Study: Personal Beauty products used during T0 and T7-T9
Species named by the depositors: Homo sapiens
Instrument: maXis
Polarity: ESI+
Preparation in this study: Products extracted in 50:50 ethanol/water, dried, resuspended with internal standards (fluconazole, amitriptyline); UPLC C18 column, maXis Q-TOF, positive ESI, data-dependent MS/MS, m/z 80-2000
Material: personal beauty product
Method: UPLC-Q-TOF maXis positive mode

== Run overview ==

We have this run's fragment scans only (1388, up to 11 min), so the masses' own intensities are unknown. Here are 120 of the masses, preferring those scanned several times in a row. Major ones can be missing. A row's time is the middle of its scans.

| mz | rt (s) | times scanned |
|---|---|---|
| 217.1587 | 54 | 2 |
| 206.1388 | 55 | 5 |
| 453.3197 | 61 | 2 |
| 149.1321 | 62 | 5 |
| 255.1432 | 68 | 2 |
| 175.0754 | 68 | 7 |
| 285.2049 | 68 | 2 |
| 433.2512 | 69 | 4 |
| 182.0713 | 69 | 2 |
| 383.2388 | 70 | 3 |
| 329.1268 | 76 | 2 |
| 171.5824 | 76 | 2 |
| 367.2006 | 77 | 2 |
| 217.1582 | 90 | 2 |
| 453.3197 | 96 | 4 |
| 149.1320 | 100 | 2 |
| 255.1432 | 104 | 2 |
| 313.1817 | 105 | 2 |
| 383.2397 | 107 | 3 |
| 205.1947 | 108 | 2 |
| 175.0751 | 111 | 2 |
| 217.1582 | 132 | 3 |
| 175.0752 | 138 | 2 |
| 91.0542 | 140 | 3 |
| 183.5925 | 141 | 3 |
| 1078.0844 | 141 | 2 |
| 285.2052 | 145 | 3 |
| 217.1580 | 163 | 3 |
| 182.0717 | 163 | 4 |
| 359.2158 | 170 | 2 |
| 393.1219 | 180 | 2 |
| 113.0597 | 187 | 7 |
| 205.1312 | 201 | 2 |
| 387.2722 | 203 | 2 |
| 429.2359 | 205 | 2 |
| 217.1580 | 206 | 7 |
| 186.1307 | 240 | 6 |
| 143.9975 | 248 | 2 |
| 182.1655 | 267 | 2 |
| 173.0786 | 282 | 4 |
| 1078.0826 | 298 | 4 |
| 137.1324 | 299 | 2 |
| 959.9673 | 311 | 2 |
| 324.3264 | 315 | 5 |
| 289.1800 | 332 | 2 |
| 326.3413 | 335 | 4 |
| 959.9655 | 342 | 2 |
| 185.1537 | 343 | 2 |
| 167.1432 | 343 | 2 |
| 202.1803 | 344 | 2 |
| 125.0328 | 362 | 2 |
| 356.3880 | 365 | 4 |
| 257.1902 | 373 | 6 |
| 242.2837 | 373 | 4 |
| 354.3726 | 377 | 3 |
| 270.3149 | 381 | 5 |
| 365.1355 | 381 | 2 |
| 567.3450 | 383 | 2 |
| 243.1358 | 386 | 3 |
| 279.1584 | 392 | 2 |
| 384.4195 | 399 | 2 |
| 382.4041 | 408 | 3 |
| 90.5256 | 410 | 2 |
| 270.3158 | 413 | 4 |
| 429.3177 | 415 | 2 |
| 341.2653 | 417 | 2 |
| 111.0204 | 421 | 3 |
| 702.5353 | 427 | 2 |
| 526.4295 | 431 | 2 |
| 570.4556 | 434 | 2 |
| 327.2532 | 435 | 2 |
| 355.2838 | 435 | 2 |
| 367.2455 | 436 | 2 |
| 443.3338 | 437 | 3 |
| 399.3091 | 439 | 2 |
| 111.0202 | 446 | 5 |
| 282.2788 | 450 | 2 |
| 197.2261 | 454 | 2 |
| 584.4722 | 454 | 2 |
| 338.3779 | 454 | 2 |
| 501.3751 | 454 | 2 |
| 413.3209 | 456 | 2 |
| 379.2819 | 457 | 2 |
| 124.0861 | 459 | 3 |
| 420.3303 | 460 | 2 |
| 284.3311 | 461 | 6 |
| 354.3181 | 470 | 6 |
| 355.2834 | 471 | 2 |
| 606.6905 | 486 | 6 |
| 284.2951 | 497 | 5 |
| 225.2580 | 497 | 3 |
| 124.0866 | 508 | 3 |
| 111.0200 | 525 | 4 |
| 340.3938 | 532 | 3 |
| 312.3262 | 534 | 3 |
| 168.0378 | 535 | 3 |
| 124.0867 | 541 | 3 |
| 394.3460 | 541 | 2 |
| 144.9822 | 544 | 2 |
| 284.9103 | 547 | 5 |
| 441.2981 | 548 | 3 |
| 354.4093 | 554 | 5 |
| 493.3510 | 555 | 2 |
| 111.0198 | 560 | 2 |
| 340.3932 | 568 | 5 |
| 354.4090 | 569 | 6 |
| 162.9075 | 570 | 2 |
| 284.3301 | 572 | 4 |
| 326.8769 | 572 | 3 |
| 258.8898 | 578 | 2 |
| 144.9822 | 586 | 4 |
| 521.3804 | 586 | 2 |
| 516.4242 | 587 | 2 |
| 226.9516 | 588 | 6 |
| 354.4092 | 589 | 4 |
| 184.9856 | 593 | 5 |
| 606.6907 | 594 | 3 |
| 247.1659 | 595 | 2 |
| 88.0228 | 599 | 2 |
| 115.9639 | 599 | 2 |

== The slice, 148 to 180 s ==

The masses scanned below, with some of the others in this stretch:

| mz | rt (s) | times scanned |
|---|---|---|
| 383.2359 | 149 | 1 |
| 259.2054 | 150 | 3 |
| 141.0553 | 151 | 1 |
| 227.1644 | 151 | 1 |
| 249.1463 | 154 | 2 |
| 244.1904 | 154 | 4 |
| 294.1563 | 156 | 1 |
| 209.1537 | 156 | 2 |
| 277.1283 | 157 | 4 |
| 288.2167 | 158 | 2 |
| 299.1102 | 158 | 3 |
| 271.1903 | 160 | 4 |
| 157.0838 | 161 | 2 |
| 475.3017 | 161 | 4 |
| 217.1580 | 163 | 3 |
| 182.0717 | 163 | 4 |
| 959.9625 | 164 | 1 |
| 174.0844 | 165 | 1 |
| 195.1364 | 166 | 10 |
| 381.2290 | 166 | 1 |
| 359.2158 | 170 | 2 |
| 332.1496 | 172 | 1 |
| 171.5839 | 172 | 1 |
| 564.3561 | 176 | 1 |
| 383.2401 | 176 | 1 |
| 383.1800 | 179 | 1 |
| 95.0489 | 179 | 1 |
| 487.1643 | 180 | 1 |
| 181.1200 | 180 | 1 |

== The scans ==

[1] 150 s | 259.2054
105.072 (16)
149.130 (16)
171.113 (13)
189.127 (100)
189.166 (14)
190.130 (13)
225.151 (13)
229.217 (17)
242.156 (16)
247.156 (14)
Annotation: Best ion formula, uncertain: C18H27O+. Much of the strong signal is not assigned to this ion.

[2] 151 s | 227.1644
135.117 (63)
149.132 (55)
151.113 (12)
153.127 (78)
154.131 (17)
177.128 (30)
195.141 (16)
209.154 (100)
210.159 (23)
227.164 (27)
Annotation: Ion formula C13H23O3+; adduct and structure open.
Assigned peaks:
  227.164 C13H23O3+ precursor
  209.154 C13H21O2+ loss of H2O
  177.128 C12H17O+
  153.127 C10H17O+ loss of C3H6O2
  151.113 C10H15O+ loss of C3H8O2
  149.132 C11H17+ loss of C2H6O3
  135.117 C10H15+ loss of C3H8O3

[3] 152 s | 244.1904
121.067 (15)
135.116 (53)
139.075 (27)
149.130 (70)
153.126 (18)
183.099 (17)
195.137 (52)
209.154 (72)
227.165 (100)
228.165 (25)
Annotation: Ion formula C13H26NO3+; adduct and structure open.
Assigned peaks:
  227.165 C13H23O3+ loss of NH3
  209.154 C13H21O2+ loss of H2O + NH3
  195.137 C12H19O2+
  153.126 C10H17O+ loss of C3H9NO2
  135.116 C10H15+
Structure candidates for C13H22O3 [M+NH4]+, most likely first:
  Methyl dihydrojasmonate, CCCCCC1C(=O)CCC1CC(=O)OC, p=0.21
  other, p=0.79

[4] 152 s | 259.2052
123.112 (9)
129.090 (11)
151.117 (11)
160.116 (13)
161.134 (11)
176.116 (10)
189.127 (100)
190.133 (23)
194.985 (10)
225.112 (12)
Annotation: Best ion formula, uncertain: C18H27O+. Likely class: Tetralins.
Assigned peaks:
  189.127 C13H17O+ loss of C5H10
  161.134 C12H17+ loss of C6H10O
Structure candidates for C18H26O [M+H]+, most likely first:
  Versalide, CCc1cc2c(cc1C(C)=O)C(C)(C)CCC2(C)C, p=0.38
  traseolide, CC(=O)c1cc2c(cc1C)C(C)(C)C(C)C2C(C)C, p=0.03
  other, p=0.59

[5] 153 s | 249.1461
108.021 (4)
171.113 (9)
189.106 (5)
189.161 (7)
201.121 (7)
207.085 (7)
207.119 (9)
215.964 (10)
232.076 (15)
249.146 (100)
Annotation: Ion formula C13H22NaO3+; adduct and structure open. This ion alone may not settle the call.

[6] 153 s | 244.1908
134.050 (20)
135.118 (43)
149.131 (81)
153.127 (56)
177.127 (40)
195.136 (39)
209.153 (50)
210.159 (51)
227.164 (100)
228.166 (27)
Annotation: Ion formula C13H26NO3+; adduct and structure open. Much of the strong signal is not assigned to this ion.

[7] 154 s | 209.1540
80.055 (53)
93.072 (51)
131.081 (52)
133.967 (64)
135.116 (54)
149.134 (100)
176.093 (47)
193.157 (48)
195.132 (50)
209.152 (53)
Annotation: Best ion formula, uncertain: C13H21O2+. Much of the strong signal is not assigned to this ion.

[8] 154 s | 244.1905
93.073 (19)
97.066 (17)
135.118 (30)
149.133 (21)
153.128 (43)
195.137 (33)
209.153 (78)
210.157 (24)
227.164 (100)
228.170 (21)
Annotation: Ion formula C13H26NO3+; adduct and structure open.
Assigned peaks:
  227.164 C13H23O3+ loss of NH3
  209.153 C13H21O2+ loss of H2O + NH3
  195.137 C12H19O2+
  153.128 C10H17O+ loss of C3H9NO2
  149.133 C11H17+
  135.118 C10H15+

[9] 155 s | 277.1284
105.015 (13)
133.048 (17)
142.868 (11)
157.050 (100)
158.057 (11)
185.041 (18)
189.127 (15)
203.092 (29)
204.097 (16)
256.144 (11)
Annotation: Tentatively Triethyl citrate, CCOC(=O)CC(O)(CC(=O)OCC)C(=O)OCC (C12H20O7, [M+H]+).
Assigned peaks:
  203.092 C9H15O5+ loss of C3H6O2
  157.050 C7H9O4+
  133.048 C5H9O4+
Structure candidates for C12H20O7 [M+H]+, most likely first:
  Triethyl citrate, CCOC(=O)CC(O)(CC(=O)OCC)C(=O)OCC, p=0.62
  other, p=0.38

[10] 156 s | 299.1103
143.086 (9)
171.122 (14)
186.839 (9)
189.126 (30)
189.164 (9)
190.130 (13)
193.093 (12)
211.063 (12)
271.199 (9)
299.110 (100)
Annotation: Ion formula C12H20NaO7+; adduct and structure open. This ion alone may not settle the call.

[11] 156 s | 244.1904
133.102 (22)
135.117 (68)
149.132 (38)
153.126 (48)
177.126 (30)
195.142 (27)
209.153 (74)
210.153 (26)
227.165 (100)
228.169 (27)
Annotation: Ion formula C13H26NO3+; adduct and structure open.
Assigned peaks:
  227.165 C13H23O3+ loss of NH3
  209.153 C13H21O2+ loss of H2O + NH3
  177.126 C12H17O+
  153.126 C10H17O+ loss of C3H9NO2
  149.132 C11H17+
  135.117 C10H15+
  133.102 C10H13+
Structure candidates for C13H22O3 [M+NH4]+, most likely first:
  Methyl dihydrojasmonate, CCCCCC1C(=O)CCC1CC(=O)OC, p=0.09
  methyl 2-(3-hydroxy-2-pentylcyclopent-2-en-1-yl)acetate, CCCCCC1=C(O)CCC1CC(=O)OC, p=0.04
  other, p=0.87

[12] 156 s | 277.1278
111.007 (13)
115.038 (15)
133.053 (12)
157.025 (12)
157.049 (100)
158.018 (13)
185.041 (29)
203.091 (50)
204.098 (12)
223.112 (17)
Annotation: Tentatively Triethyl citrate, CCOC(=O)CC(O)(CC(=O)OCC)C(=O)OCC (C12H20O7, [M+H]+).
Assigned peaks:
  203.091 C9H15O5+ loss of C3H6O2
  157.049 C7H9O4+
  115.038 C5H7O3+
  111.007 C5H3O3+
Structure candidates for C12H20O7 [M+H]+, most likely first:
  Triethyl citrate, CCOC(=O)CC(O)(CC(=O)OCC)C(=O)OCC, p=0.62
  other, p=0.38

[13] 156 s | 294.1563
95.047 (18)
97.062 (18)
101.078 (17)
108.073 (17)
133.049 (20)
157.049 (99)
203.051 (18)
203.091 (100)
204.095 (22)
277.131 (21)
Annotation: Best ion formula, uncertain: C12H24NO7+. This ion alone may not settle the call.

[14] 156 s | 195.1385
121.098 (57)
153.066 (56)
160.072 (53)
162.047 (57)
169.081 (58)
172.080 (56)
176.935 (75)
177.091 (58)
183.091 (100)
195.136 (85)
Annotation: Best ion formula, uncertain: C12H19O2+. Much of the strong signal is not assigned to this ion.

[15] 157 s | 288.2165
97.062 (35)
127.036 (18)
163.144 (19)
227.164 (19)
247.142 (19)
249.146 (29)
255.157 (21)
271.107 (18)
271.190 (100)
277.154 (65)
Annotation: Likely formula C15H26O4 ([M+NH4]+, ion C15H30NO4+). Much of the strong signal is not assigned to this ion.

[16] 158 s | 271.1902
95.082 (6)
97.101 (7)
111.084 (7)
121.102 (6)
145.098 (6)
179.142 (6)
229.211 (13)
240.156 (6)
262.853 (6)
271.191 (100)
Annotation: Best ion formula, uncertain: C15H27O4+. This ion alone may not settle the call.

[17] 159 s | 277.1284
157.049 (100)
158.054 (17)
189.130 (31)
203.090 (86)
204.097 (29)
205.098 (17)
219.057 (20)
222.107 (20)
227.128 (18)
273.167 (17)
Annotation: Tentatively Triethyl citrate, CCOC(=O)CC(O)(CC(=O)OCC)C(=O)OCC (C12H20O7, [M+H]+). Much of the strong signal is not assigned to this ion.

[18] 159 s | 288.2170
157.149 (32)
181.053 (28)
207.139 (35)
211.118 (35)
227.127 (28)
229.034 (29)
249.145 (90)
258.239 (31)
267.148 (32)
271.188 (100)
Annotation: Best ion formula, uncertain: C15H30NO4+. Much of the strong signal is not assigned to this ion.

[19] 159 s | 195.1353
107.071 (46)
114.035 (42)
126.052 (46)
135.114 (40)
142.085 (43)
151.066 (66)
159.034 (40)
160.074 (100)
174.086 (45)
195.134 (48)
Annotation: Losses from the precursor: C2H4O2 to 135.114. No formula scored well. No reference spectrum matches.

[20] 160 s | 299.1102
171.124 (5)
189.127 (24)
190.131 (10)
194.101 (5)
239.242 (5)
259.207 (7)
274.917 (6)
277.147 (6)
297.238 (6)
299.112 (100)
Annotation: Ion formula C12H20NaO7+; adduct and structure open. This ion alone may not settle the call.

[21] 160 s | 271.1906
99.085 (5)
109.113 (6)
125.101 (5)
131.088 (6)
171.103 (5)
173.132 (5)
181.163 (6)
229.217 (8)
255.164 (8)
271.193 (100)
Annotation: Best ion formula, uncertain: C15H27O4+.

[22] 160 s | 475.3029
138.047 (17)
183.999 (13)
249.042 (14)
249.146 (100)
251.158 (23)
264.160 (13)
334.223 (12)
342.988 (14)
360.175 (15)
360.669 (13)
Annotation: Best ion formula, uncertain: C26H44NaO6+. This ion alone may not settle the call. Much of the strong signal is not assigned to this ion.

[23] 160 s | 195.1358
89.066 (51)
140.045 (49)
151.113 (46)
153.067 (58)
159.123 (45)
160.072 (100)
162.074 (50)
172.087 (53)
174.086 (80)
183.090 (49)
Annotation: Best ion formula, uncertain: C10H20NaO2+. This ion alone may not settle the call. Much of the strong signal is not assigned to this ion.

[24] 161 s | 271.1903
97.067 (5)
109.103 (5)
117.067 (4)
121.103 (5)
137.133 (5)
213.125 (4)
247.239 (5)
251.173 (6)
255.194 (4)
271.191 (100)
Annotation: Best ion formula, uncertain: C15H27O4+.

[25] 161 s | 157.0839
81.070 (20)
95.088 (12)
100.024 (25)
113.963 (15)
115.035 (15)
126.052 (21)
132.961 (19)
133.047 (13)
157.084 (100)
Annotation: Best ion formula, uncertain: C6H14NaO3+. This ion alone may not settle the call.

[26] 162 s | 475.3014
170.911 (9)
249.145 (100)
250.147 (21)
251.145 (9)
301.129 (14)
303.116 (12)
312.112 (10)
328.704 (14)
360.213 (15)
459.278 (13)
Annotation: Best ion formula, uncertain: C26H44NaO6+. This ion alone may not settle the call.
Assigned peaks:
  249.145 C13H22NaO3+

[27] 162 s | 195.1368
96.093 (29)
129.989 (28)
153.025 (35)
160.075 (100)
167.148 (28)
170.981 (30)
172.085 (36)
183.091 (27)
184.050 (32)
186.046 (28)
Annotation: Best ion formula, uncertain: C12H19O2+. A better scan would help confirm this. Much of the strong signal is not assigned to this ion.

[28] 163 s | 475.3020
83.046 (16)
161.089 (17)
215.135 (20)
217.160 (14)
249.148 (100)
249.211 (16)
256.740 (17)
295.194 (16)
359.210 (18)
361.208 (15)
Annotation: Best ion formula, uncertain: C26H44NaO6+. This ion alone may not settle the call. Much of the strong signal is not assigned to this ion.

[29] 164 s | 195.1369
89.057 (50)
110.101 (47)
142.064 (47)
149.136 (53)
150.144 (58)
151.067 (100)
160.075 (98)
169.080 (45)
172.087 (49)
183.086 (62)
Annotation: Best ion formula, uncertain: C12H19O2+. A better scan would help confirm this. Much of the strong signal is not assigned to this ion.

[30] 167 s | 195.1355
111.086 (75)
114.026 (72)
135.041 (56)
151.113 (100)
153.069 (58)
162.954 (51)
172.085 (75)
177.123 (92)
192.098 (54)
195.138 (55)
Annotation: No formula scored well. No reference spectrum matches.

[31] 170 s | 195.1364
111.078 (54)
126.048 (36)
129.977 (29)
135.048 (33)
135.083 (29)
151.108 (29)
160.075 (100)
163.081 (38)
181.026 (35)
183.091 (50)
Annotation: Best ion formula, uncertain: C12H19O2+. This spectrum alone may not be enough to confirm it. Much of the strong signal is not assigned to this ion.

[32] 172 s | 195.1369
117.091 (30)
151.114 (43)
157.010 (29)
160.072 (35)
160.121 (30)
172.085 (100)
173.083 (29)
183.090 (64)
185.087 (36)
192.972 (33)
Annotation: Best ion formula, uncertain: C12H19O2+. Possibly formed in the source. Much of the strong signal is not assigned to this ion.

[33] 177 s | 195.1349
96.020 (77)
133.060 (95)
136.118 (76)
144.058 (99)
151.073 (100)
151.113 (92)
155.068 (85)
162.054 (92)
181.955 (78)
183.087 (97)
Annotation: No formula scored well. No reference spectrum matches.

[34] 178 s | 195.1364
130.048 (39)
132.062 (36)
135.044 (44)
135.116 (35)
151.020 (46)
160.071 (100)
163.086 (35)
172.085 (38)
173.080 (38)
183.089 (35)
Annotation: No formula scored well. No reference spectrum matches.

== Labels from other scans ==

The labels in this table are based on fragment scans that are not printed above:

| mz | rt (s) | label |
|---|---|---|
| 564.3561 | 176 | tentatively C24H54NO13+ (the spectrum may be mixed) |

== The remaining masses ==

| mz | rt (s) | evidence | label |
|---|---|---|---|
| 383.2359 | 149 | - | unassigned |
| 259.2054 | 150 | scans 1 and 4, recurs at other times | tentatively C18H27O+ (the spectrum may be mixed) (perhaps background, or a peak's tail) |
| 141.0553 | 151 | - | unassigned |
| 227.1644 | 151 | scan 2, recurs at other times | C13H23O3+ (perhaps background, or a peak's tail) |
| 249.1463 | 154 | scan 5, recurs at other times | probably C13H22NaO3+ (perhaps background, or a peak's tail) |
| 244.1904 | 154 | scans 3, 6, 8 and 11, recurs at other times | C13H26NO3+ (perhaps background, or a peak's tail) |
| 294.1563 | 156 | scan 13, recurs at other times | tentatively C12H24NO7+ (perhaps background, or a peak's tail) |
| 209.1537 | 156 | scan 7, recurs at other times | tentatively C13H21O2+ (the spectrum may be mixed) (perhaps background, or a peak's tail) |
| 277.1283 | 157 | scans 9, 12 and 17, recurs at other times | tentatively Triethyl citrate, C12H20O7 [M+H]+, usually a lab contaminant (perhaps background, or a peak's tail) |
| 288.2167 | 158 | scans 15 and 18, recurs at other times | probably C15H26O4 [M+NH4]+ (the spectrum may be mixed) (perhaps background, or a peak's tail) |
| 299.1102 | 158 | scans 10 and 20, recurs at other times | probably C12H20NaO7+ (perhaps background, or a peak's tail) |
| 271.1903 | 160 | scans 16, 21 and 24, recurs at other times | tentatively C15H27O4+ (perhaps background, or a peak's tail) |
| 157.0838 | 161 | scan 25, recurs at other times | tentatively C6H14NaO3+ (perhaps background, or a peak's tail) |
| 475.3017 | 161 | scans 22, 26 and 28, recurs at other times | tentatively C26H44NaO6+ (the spectrum may be mixed) (perhaps background, or a peak's tail) |
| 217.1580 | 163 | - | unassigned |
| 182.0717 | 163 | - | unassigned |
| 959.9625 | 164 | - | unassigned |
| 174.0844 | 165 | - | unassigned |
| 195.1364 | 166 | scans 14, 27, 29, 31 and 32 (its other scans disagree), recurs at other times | tentatively C12H19O2+ (the spectrum may be mixed) (perhaps background, or a peak's tail) |
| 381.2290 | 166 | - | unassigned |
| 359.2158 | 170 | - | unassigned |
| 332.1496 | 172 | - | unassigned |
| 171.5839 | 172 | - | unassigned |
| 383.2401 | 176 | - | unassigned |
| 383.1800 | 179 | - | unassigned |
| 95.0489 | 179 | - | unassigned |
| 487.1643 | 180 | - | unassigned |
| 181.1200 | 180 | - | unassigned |